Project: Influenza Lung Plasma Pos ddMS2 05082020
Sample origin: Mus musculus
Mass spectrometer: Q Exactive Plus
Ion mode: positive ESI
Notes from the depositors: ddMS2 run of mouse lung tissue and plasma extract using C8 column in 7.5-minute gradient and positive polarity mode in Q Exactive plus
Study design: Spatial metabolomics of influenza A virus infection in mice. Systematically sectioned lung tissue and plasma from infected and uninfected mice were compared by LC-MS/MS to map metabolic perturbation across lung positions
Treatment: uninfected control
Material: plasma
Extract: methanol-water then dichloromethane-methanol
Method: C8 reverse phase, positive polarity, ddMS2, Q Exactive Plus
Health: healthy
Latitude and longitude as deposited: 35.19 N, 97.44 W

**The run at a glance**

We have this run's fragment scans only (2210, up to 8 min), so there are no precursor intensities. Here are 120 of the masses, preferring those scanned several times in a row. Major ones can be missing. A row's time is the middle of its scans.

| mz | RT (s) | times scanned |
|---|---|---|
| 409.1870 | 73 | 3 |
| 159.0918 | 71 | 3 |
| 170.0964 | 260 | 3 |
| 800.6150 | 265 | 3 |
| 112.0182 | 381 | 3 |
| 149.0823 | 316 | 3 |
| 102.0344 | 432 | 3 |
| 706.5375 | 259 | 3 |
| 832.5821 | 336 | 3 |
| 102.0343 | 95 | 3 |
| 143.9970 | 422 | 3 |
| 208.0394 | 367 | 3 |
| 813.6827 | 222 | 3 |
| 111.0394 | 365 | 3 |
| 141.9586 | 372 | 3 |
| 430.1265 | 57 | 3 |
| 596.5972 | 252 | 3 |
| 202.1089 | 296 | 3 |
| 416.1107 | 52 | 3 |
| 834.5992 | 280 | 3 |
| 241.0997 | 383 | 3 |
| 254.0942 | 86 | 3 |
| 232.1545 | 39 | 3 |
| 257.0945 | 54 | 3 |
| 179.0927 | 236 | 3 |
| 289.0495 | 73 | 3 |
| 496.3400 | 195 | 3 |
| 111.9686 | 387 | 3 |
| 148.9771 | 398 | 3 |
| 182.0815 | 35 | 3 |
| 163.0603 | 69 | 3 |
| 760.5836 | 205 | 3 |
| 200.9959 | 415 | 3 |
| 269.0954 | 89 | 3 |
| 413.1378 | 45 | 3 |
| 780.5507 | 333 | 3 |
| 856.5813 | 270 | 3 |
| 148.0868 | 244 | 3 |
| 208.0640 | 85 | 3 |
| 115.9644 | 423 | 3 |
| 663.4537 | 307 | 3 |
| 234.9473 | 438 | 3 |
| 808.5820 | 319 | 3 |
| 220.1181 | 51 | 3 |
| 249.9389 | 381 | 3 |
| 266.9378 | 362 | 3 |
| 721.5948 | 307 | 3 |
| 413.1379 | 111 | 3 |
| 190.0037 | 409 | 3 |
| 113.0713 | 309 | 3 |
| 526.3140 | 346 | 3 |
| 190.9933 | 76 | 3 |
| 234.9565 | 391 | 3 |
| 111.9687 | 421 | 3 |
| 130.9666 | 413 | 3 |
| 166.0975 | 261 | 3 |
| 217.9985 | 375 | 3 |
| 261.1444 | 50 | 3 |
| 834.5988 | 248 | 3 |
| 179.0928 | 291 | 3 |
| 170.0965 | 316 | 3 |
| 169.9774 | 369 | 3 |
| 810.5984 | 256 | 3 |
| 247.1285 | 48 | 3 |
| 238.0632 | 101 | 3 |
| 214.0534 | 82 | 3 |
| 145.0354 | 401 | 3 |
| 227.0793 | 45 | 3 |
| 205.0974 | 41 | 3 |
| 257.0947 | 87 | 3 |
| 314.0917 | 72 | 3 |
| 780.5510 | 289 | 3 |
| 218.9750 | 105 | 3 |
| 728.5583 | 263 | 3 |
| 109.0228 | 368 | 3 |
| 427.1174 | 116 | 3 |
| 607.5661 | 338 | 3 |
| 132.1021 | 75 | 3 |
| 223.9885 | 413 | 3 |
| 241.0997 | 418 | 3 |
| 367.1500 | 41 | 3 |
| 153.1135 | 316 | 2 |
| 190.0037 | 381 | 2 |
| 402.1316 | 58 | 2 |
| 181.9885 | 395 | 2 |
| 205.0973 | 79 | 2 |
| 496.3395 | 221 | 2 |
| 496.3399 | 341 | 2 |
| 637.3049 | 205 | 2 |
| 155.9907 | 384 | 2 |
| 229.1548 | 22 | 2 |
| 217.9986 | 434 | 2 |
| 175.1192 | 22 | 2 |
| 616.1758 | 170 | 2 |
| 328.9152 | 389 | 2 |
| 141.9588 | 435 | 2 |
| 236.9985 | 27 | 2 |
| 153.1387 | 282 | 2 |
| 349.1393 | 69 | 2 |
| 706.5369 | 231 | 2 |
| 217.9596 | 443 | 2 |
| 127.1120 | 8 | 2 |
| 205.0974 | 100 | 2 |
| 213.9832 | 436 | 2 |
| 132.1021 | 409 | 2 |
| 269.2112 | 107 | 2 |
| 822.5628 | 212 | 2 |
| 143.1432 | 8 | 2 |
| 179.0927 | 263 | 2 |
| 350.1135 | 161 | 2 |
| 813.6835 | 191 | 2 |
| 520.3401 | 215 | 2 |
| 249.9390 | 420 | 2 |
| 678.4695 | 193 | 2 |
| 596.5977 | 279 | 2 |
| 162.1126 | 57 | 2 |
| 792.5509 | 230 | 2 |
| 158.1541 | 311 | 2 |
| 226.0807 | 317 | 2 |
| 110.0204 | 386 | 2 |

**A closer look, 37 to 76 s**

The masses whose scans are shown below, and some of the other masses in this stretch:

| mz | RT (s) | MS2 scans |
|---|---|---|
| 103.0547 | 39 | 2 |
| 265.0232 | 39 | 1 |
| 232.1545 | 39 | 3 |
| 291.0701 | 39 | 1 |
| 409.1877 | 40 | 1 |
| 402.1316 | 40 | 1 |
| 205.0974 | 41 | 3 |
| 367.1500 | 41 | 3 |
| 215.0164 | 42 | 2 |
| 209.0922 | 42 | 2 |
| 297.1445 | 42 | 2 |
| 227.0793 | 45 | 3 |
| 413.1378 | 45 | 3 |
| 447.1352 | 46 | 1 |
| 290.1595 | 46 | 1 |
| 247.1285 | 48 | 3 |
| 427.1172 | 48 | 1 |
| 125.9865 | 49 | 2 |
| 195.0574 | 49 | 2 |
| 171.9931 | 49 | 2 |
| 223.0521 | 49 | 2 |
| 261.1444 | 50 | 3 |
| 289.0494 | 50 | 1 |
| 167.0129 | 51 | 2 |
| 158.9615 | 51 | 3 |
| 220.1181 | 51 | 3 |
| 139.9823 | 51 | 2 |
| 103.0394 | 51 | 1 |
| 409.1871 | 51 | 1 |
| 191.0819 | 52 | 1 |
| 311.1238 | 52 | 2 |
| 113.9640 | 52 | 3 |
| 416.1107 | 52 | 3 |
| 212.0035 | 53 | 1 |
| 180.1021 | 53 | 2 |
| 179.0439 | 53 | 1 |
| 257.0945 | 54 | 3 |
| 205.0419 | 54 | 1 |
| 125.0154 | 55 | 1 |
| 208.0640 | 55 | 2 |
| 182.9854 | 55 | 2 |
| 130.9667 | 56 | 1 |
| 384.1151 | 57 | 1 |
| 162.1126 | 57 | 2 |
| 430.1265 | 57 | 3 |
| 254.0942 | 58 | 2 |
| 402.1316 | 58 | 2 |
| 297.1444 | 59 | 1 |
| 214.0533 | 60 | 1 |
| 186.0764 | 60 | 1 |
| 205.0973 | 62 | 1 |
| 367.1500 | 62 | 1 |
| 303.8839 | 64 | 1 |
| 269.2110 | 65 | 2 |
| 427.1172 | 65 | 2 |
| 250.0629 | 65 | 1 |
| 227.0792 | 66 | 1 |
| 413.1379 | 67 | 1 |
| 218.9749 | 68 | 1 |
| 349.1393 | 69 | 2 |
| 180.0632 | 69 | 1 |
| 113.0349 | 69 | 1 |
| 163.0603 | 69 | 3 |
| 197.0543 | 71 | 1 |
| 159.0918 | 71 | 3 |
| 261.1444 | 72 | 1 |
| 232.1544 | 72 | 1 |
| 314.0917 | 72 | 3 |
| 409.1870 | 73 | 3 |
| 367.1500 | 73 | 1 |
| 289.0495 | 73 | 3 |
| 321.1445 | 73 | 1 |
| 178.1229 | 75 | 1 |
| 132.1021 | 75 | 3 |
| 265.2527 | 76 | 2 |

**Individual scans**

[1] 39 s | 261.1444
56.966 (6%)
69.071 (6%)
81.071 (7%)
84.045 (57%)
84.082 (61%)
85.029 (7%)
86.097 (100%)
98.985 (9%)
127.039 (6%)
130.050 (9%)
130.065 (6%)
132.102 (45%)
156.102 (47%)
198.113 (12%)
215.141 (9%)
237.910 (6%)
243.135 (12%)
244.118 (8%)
Ion C11H21N2O5+, likely [M+H]+ of C11H20N2O5; structure open. (p = 0.92). Likely class: Carboxylic acids and derivatives.
Chance of each structure for C11H20N2O5 [M+H]+: CC(=O)NC(CCCCNC(C)C(=O)O)C(=O)O (0.12); 2-(6-acetamidohexanoylamino)-3-hydroxypropanoic acid, CC(=O)NCCCCCC(=O)NC(CO)C(=O)O (0.09); something else (0.79)
Annotated peaks: 69.071 C5H9+; 81.071 C6H9+; 84.045 C4H6NO+; 84.082 C5H10N+; 85.029 C4H5O2+; 86.097 C5H12N+; 127.039 C6H7O3+; 130.050 C5H8NO3+; 130.065 C9H8N+; 132.102 C6H14NO2+; 156.102 C8H14NO2+; 198.113 C10H16NO3+ (loss of CH5NO2); 215.141 C10H19N2O3+ (loss of CH2O2); 243.135 C11H19N2O4+ (loss of H2O); 244.118 C11H18NO5+ (loss of NH3)

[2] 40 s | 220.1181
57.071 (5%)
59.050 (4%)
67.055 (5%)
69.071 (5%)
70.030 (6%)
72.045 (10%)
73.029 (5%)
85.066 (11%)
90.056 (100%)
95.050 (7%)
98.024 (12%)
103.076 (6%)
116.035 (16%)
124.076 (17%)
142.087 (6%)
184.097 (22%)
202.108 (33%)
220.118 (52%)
C9H17NO5, seen as [M+H]+. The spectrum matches pantothenic acid, C(=O)(NCCC(=O)O)C(O)C(C)(C)CO (MSI level 2). Compound class: Organic oxygen compounds > Organooxygen compounds.
Annotated peaks: 57.071 C4H9+; 59.050 C3H7O+; 67.055 C5H7+; 69.071 C5H9+; 70.030 C3H4NO+; 72.045 C3H6NO+; 73.029 C3H5O2+; 85.066 C5H9O+; 90.056 C3H8NO2+; 95.050 C6H7O+; 98.024 C4H4NO2+; 103.076 C5H11O2+; 116.035 C4H6NO3+; 124.076 C7H10NO+; 142.087 C7H12NO2+ (loss of C2H6O3); 184.097 C9H14NO3+ (loss of 2 H2O); 202.108 C9H16NO4+ (loss of H2O); 220.118 C9H18NO5+ (precursor)

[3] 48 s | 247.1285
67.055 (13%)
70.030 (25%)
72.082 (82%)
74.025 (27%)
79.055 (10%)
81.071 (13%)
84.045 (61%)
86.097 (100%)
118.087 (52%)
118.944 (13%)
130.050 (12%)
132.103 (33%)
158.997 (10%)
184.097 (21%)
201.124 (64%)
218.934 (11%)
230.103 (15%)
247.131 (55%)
Ion C10H19N2O5+, likely [M+H]+ of C10H18N2O5; structure open. (p = 0.92). Likely class: Carboxylic acids and derivatives.
Chance of each structure for C10H18N2O5 [M+H]+: gamma-glutamylvaline, CC(C)C(NC(=O)CCC(N)C(=O)O)C(=O)O (0.25); H-glu-val-oh, CC(C)C(NC(=O)C(N)CCC(=O)O)C(=O)O (0.07); Asp-Ile, CCC(C)C(NC(=O)C(N)CC(=O)O)C(=O)O (0.05); 2-amino-5-[[(1S)-1-carboxybutyl]amino]-5-oxopentanoic acid, CCCC(NC(=O)CCC(N)C(=O)O)C(=O)O (0.04); something else (0.59)
Annotated peaks: 67.055 C5H7+; 70.030 C3H4NO+; 72.082 C4H10N+; 74.025 C2H4NO2+; 79.055 C6H7+; 81.071 C6H9+; 84.045 C4H6NO+; 86.097 C5H12N+; 118.087 C5H12NO2+; 130.050 C5H8NO3+; 132.103 C6H14NO2+; 184.097 C9H14NO3+ (loss of CH5NO2); 201.124 C9H17N2O3+ (loss of CH2O2); 230.103 C10H16NO5+ (loss of NH3); 247.131 C10H19N2O5+ (precursor)

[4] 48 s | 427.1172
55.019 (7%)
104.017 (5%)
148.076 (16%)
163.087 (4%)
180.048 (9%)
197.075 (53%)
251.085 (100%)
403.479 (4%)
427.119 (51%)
Tentative formulas, best first: C18H23N2O8S+ 0.72. If right, neutral C18H22N2O8S, [M+H]+. If C18H23N2O8S+: fragment formulas: 251.085 C12H15N2O2S+, 197.075 C9H13N2OS+, 180.048 C9H10NOS+, 163.087 C9H11N2O+, 148.076 C9H10NO+, 104.017 C3H6NOS+, 55.019 C3H3O+.

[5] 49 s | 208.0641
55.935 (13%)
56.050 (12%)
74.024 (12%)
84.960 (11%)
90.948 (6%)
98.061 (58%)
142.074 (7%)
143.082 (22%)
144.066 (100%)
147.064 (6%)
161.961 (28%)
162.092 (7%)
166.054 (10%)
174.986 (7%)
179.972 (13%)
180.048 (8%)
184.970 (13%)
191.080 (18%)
Ion C7H14NO4S+, likely [M+H]+ of C7H13NO4S; structure open. (p = 0.87). Likely class: Carboxylic acids and derivatives.
Chance of each structure for C7H13NO4S [M+H]+: N-Acetylmethionine sulfoxide, CC(=O)NC(CCS(C)=O)C(=O)O (0.39); something else (0.61)
Annotated peaks: 56.050 C3H6N+; 74.024 C2H4NO2+; 98.061 C5H8NO+; 144.066 C6H10NO3+ (loss of CH4OS); 166.054 C5H12NO3S+ (loss of C2H2O)

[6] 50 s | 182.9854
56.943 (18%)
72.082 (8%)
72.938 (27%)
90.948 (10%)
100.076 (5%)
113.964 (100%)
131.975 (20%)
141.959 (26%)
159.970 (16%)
Likely inorganic or metal-containing ion. (p = 0.80)

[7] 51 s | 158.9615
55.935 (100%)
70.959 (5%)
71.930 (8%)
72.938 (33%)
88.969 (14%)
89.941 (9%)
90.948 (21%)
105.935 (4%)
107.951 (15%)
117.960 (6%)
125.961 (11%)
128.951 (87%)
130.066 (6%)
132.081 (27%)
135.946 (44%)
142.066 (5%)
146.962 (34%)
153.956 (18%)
Likely salt cluster ion. (p = 0.80)

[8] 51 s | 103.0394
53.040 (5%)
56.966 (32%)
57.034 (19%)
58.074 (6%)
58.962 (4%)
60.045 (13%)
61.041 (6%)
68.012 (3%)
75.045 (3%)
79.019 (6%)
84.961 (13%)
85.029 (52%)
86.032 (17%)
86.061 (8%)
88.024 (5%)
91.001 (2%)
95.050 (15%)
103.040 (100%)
Ion formula C4H7O3+; adduct and structure open. May be an in-source fragment.

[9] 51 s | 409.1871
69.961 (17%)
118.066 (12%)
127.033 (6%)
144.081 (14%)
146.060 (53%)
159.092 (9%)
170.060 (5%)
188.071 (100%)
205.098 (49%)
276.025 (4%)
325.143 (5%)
Ion formula C22H25N4O4+; adduct and structure open. (p = 0.99). Likely class: Indoles and derivatives.
Annotated peaks: 118.066 C8H8N+; 144.081 C10H10N+; 146.060 C9H8NO+; 159.092 C10H11N2+; 188.071 C11H10NO2+; 205.098 C11H13N2O2+

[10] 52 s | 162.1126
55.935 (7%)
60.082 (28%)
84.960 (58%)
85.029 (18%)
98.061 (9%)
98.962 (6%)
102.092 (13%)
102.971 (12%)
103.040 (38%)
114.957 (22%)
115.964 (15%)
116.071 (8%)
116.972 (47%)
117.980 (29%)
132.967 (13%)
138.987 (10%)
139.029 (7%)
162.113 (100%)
Ion formula C7H16NO3+; adduct and structure open.

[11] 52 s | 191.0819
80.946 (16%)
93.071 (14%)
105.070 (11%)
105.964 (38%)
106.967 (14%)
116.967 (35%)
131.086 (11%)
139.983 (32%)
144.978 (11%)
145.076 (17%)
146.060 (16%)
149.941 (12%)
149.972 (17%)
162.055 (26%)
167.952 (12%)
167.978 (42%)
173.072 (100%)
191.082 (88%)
Ion C10H11N2O2+, likely [M+H]+ of C10H10N2O2; structure open.

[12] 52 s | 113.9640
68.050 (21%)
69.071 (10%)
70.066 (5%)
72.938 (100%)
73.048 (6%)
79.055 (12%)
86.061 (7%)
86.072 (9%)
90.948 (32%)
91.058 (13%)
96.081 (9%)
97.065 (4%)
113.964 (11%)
Probably not a sample metabolite as such: iron adduct ion, FeC2H4NO+. (p = 0.97)

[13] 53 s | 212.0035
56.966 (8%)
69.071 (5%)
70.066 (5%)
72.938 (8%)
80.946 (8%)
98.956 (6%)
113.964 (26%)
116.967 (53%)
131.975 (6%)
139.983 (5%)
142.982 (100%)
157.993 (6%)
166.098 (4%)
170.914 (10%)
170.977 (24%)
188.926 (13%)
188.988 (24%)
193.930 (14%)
Likely inorganic or metal-containing ion. A better scan would help confirm this. (p = 0.78)

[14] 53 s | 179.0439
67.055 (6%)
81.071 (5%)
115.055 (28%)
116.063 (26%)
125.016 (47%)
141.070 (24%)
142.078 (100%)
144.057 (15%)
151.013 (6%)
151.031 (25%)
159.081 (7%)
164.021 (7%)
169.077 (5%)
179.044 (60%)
Not annotated.

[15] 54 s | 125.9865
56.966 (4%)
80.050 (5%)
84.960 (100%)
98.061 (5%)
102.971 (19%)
Probably not a sample metabolite as such: calcium adduct ion, CaC3H4NO2+. (p = 0.65)

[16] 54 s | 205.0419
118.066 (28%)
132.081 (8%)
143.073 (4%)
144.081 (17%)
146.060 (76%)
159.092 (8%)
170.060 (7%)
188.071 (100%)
Best ion formula, uncertain: C12H10ClO+. A better scan would help confirm this. Some main peaks are unassigned, so the spectrum may be mixed.

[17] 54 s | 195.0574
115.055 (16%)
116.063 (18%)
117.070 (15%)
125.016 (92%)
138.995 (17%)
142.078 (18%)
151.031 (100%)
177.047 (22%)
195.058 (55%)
Best ion formula, uncertain: C11H12ClO+. (p = 0.68).
Annotated peaks: 115.055 C9H7+ (loss of C2H5ClO); 116.063 C9H8+•; 117.070 C9H9+ (loss of C2H3ClO); 125.016 C7H6Cl+ (loss of C4H6O); 138.995 C7H4ClO+ (loss of C4H8); 142.078 C11H10+•; 151.031 C9H8Cl+ (loss of C2H4O); 177.047 C11H10Cl+ (loss of H2O); 195.058 C11H12ClO+ (precursor)

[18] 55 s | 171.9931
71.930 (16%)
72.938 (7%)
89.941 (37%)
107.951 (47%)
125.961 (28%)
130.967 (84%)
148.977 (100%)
Likely inorganic or metal-containing ion. (p = 0.80)

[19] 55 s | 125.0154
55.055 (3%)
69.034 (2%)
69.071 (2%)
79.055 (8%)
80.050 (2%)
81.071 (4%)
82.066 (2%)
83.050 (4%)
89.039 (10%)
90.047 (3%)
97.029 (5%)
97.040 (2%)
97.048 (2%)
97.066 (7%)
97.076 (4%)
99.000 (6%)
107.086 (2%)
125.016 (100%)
Ion formula C7H6Cl+; adduct and structure open. May be an in-source fragment.

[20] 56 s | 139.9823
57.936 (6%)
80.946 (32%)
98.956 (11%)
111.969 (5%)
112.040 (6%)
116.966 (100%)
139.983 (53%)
Likely inorganic or metal-containing ion. (p = 0.80)

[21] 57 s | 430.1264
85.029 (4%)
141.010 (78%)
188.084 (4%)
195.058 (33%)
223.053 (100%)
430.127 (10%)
Tentative formulas, best first: C19H25ClNO8+ 0.23.

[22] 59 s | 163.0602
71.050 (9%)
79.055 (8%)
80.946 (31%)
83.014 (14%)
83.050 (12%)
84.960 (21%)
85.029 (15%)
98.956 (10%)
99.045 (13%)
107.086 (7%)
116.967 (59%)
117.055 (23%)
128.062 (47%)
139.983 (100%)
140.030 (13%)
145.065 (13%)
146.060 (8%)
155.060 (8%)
Best ion formula, uncertain: C6H11O5+. Some main peaks are unassigned, so the spectrum may be mixed.

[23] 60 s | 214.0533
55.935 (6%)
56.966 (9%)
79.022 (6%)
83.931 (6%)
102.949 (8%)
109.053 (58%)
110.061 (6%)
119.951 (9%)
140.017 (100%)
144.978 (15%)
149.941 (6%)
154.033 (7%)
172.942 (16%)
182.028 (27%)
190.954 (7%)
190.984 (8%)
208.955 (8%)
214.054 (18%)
Neutral losses: CH4O to 182.028. Low-mass fragments fit 110.061 C6H8NO+. Tentative formulas, best first: C9H12NO3S+ 0.37.

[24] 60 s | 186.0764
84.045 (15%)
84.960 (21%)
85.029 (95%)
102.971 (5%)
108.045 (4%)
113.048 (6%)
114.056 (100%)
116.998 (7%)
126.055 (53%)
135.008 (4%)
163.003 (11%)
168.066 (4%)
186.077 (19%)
Ion formula C8H12NO4+; adduct and structure open. (p = 0.97).
Annotated peaks: 84.045 C4H6NO+; 85.029 C4H5O2+; 108.045 C6H6NO+ (loss of C2H6O3); 114.056 C5H8NO2+ (loss of C3H4O2); 126.055 C6H8NO2+ (loss of C2H4O2); 168.066 C8H10NO3+ (loss of H2O); 186.077 C8H12NO4+ (precursor)

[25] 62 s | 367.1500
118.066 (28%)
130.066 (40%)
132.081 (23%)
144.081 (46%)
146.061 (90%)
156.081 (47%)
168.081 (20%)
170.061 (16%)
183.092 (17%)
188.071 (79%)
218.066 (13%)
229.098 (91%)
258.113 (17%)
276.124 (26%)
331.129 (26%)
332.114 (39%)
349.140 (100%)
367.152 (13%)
[M+H]+ of C17H22N2O7; best candidate, uncertain: 1-beta-D-Glucopyranosyl-L-tryptophan, NC(Cc1cn(C2OC(CO)C(O)C(O)C2O)c2ccccc12)C(=O)O. (p = 0.70). Likely class: Nucleoside and nucleotide analogues.
Chance of each structure for C17H22N2O7 [M+H]+: 1-beta-D-Glucopyranosyl-L-tryptophan, NC(Cc1cn(C2OC(CO)C(O)C(O)C2O)c2ccccc12)C(=O)O (0.70); Tryptophan 2-C-mannoside, NC(Cc1c(C2OC(CO)C(O)C(O)C2O)[nH]c2ccccc12)C(=O)O (0.09); something else (0.21)
Annotated peaks: 118.066 C8H8N+; 130.066 C9H8N+; 132.081 C9H10N+; 144.081 C10H10N+; 146.061 C9H8NO+; 156.081 C11H10N+; 168.081 C12H10N+; 170.061 C11H8NO+; 183.092 C12H11N2+; 188.071 C11H10NO2+; 218.066 C8H12NO6+; 229.098 C13H13N2O2+; 276.124 C15H18NO4+ (loss of C2H5NO3); 331.129 C17H19N2O5+ (loss of 2 H2O); 332.114 C17H18NO6+ (loss of H2O + NH3); 349.140 C17H21N2O6+ (loss of H2O); 367.152 C17H23N2O7+ (precursor)

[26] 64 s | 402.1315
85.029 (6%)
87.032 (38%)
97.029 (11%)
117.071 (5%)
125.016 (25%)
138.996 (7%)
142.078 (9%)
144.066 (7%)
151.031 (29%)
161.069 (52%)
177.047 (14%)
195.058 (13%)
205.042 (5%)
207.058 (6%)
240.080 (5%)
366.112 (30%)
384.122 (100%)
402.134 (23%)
Neutral losses: 2 H2O to 366.112. Tentative formulas, best first: C17H25NO8P+ 0.79; C18H25ClNO7+ 0.21. If right, neutral C17H24NO8P, [M+H]+. If C17H25NO8P+: fragment formulas: 384.122 C17H23NO7P+, 366.112 C17H21NO6P+, 240.080 C11H15NO3P+, 144.066 C6H10NO3+, 117.071 C9H9+, 97.029 C5H5O2+, 85.029 C4H5O2+.

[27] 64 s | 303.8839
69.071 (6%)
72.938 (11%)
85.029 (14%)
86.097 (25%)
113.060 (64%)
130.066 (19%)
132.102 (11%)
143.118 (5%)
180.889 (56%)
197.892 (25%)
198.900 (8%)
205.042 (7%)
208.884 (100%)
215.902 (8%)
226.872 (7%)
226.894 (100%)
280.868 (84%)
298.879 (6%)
Likely inorganic or metal-containing ion. (p = 0.80)

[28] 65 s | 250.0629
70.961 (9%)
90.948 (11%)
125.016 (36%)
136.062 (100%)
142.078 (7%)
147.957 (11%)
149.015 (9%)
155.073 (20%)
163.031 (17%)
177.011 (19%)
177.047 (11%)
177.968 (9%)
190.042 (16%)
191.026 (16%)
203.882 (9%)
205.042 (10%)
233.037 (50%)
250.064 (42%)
Best ion formula, uncertain: C13H13ClNO2+. (p = 0.52).
Annotated peaks: 125.016 C7H6Cl+; 155.073 C11H9N+•; 163.031 C10H8Cl+ (loss of C3H5NO2); 177.011 C10H6ClO+ (loss of C3H7NO); 177.047 C11H10Cl+ (loss of C2H3NO2); 190.042 C11H9ClN+ (loss of C2H4O2); 191.026 C11H8ClO+ (loss of C2H5NO); 205.042 C12H10ClO+ (loss of CH3NO); 233.037 C13H10ClO2+ (loss of NH3); 250.064 C13H13ClNO2+ (precursor)

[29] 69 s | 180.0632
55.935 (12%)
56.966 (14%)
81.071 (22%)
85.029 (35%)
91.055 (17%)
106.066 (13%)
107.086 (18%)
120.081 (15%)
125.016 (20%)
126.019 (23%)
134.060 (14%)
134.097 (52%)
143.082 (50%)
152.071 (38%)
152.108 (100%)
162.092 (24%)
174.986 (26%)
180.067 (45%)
Low-mass fragments fit 85.029 C4H5O2+, 81.071 C6H9+.

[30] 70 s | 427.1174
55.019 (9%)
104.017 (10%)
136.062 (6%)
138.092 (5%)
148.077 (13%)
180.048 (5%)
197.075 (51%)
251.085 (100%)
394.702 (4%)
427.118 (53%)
Low-mass fragments fit 138.092 C8H12NO+, 136.062 C5H6N5+, 55.019 C3H3O+.

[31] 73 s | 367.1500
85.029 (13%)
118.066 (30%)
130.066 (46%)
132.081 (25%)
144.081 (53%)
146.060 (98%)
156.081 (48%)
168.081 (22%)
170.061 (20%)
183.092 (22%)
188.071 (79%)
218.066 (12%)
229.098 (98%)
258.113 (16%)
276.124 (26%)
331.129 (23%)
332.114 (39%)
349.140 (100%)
[M+H]+ of C17H22N2O7; best candidate, uncertain: 1-beta-D-Glucopyranosyl-L-tryptophan, NC(Cc1cn(C2OC(CO)C(O)C(O)C2O)c2ccccc12)C(=O)O. (p = 0.69). Likely class: Nucleoside and nucleotide analogues.
Chance of each structure for C17H22N2O7 [M+H]+: 1-beta-D-Glucopyranosyl-L-tryptophan, NC(Cc1cn(C2OC(CO)C(O)C(O)C2O)c2ccccc12)C(=O)O (0.69); Tryptophan 2-C-mannoside, NC(Cc1c(C2OC(CO)C(O)C(O)C2O)[nH]c2ccccc12)C(=O)O (0.09); something else (0.22)
Annotated peaks: 85.029 C4H5O2+; 118.066 C8H8N+; 130.066 C9H8N+; 132.081 C9H10N+; 144.081 C10H10N+; 146.060 C9H8NO+; 156.081 C11H10N+; 168.081 C12H10N+; 170.061 C11H8NO+; 183.092 C12H11N2+; 188.071 C11H10NO2+; 229.098 C13H13N2O2+; 276.124 C15H18NO4+ (loss of C2H5NO3); 332.114 C17H18NO6+ (loss of H2O + NH3)

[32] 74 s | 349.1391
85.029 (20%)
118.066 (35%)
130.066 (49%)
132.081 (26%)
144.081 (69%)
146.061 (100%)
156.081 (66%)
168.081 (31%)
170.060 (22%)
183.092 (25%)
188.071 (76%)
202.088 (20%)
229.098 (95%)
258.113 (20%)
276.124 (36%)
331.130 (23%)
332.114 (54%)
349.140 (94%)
Appears at about the same time as scan 31, and the two masses fit one molecule, C17H22N2O7, as [M+H]+ there and [M+H-H2O]+ here. That would make the ion C17H21N2O6+.
Annotated peaks: 85.029 C4H5O2+; 118.066 C8H8N+; 130.066 C9H8N+; 132.081 C9H10N+; 144.081 C10H10N+; 146.061 C9H8NO+; 156.081 C11H10N+; 168.081 C12H10N+; 170.060 C11H8NO+; 183.092 C12H11N2+; 188.071 C11H10NO2+; 202.088 C12H12NO2+; 229.098 C13H13N2O2+; 258.113 C15H16NO3+ (loss of C2H5NO3); 276.124 C15H18NO4+ (loss of C2H3NO2); 331.130 C17H19N2O5+ (loss of H2O); 332.114 C17H18NO6+ (loss of NH3); 349.140 C17H21N2O6+ (precursor)

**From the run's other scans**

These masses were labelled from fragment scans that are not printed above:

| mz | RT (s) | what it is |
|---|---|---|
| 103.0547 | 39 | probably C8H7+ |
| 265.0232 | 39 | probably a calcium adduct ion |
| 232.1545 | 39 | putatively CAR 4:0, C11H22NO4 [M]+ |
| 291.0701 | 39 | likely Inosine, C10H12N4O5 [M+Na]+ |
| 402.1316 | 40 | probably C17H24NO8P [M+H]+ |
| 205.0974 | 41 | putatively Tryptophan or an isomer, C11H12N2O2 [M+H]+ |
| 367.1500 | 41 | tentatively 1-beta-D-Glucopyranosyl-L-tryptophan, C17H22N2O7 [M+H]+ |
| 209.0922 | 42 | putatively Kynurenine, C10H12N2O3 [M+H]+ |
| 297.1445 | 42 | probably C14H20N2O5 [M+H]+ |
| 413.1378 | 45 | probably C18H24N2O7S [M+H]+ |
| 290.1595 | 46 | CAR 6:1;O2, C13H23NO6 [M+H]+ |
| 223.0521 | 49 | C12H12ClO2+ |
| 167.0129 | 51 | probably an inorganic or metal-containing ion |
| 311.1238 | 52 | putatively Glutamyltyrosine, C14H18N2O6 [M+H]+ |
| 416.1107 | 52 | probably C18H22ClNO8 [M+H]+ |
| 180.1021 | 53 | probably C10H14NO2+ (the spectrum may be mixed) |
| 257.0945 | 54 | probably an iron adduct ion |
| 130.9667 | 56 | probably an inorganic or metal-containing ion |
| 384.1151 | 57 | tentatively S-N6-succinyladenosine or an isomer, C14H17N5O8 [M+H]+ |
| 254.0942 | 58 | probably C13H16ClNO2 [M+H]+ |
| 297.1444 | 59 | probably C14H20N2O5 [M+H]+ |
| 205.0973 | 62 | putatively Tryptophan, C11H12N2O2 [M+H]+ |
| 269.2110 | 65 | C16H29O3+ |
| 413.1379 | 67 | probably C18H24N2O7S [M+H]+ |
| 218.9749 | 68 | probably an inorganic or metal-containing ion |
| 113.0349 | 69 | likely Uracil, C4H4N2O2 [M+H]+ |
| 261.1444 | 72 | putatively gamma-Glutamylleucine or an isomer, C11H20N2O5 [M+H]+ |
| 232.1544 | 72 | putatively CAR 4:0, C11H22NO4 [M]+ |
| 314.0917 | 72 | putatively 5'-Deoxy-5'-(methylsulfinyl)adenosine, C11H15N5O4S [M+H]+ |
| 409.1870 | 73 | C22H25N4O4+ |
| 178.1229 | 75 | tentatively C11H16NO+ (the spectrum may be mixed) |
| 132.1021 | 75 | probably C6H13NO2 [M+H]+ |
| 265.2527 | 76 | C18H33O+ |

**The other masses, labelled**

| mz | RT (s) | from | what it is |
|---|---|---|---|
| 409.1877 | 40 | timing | probably [2M+H]+ of the molecule that gives 205.0974 (putatively Tryptophan or an isomer) |
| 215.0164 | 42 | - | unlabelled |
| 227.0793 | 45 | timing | probably [M+Na]+ of the molecule that gives 205.0974 (putatively Tryptophan or an isomer) |
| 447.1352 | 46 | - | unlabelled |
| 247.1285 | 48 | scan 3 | probably C10H18N2O5 [M+H]+ |
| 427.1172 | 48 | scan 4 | unlabelled |
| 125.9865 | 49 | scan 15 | probably a calcium adduct ion |
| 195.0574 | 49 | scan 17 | tentatively C11H12ClO+ |
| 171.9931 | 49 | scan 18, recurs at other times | probably an inorganic or metal-containing ion (perhaps background, or a peak's tail) |
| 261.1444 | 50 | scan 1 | probably C11H20N2O5 [M+H]+ |
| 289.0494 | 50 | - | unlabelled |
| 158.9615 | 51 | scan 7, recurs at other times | probably a salt cluster ion (perhaps background, or a peak's tail) |
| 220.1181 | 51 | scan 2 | putatively pantothenic acid, C9H17NO5 [M+H]+ |
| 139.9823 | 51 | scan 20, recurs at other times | probably an inorganic or metal-containing ion (perhaps background, or a peak's tail) |
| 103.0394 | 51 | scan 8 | probably C4H7O3+ |
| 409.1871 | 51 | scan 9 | C22H25N4O4+ |
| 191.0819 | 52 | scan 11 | probably C10H10N2O2 [M+H]+ |
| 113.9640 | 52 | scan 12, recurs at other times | probably an iron adduct ion (perhaps background, or a peak's tail) |
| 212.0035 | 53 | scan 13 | probably an inorganic or metal-containing ion |
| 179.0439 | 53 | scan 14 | unlabelled |
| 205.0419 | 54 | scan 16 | tentatively C12H10ClO+ (the spectrum may be mixed) |
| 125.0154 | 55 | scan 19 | probably C7H6Cl+ |
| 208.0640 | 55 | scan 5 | probably C7H13NO4S [M+H]+ |
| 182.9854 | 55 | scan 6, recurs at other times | probably an inorganic or metal-containing ion (perhaps background, or a peak's tail) |
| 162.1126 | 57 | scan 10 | probably C7H16NO3+ |
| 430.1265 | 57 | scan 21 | unlabelled |
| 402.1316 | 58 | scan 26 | unlabelled |
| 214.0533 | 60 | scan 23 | unlabelled |
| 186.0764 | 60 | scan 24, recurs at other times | C8H12NO4+ (perhaps background, or a peak's tail) |
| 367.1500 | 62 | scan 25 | tentatively 1-beta-D-Glucopyranosyl-L-tryptophan, C17H22N2O7 [M+H]+ |
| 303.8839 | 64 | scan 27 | probably an inorganic or metal-containing ion |
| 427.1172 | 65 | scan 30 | unlabelled |
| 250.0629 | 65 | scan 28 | tentatively C13H13ClNO2+ |
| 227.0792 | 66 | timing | probably [M+Na]+ of the molecule that gives 205.0973 (putatively Tryptophan) |
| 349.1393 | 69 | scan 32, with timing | probably [M+H-H2O]+ of the molecule that gives 367.1500 (tentatively 1-beta-D-Glucopyranosyl-L-tryptophan) |
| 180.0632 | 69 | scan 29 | unlabelled |
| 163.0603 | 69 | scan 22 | tentatively C6H11O5+ (the spectrum may be mixed) |
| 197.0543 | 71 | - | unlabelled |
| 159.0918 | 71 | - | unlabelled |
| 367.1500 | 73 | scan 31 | tentatively 1-beta-D-Glucopyranosyl-L-tryptophan, C17H22N2O7 [M+H]+ |
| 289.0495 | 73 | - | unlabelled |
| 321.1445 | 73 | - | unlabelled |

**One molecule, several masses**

- At 41 s, 3 masses probably come from one molecule, putatively Tryptophan or an isomer (C11H12N2O2): 205.0974 [M+H]+, 227.0793 [M+Na]+ and 409.1877 [2M+H]+.
- At 62 s, 2 masses probably come from one molecule, putatively Tryptophan (C11H12N2O2): 205.0973 [M+H]+ and 227.0792 [M+Na]+.
- At 73 s, 2 masses probably come from one molecule, tentatively 1-beta-D-Glucopyranosyl-L-tryptophan (C17H22N2O7): 367.1500 [M+H]+ and 349.1393 [M+H-H2O]+.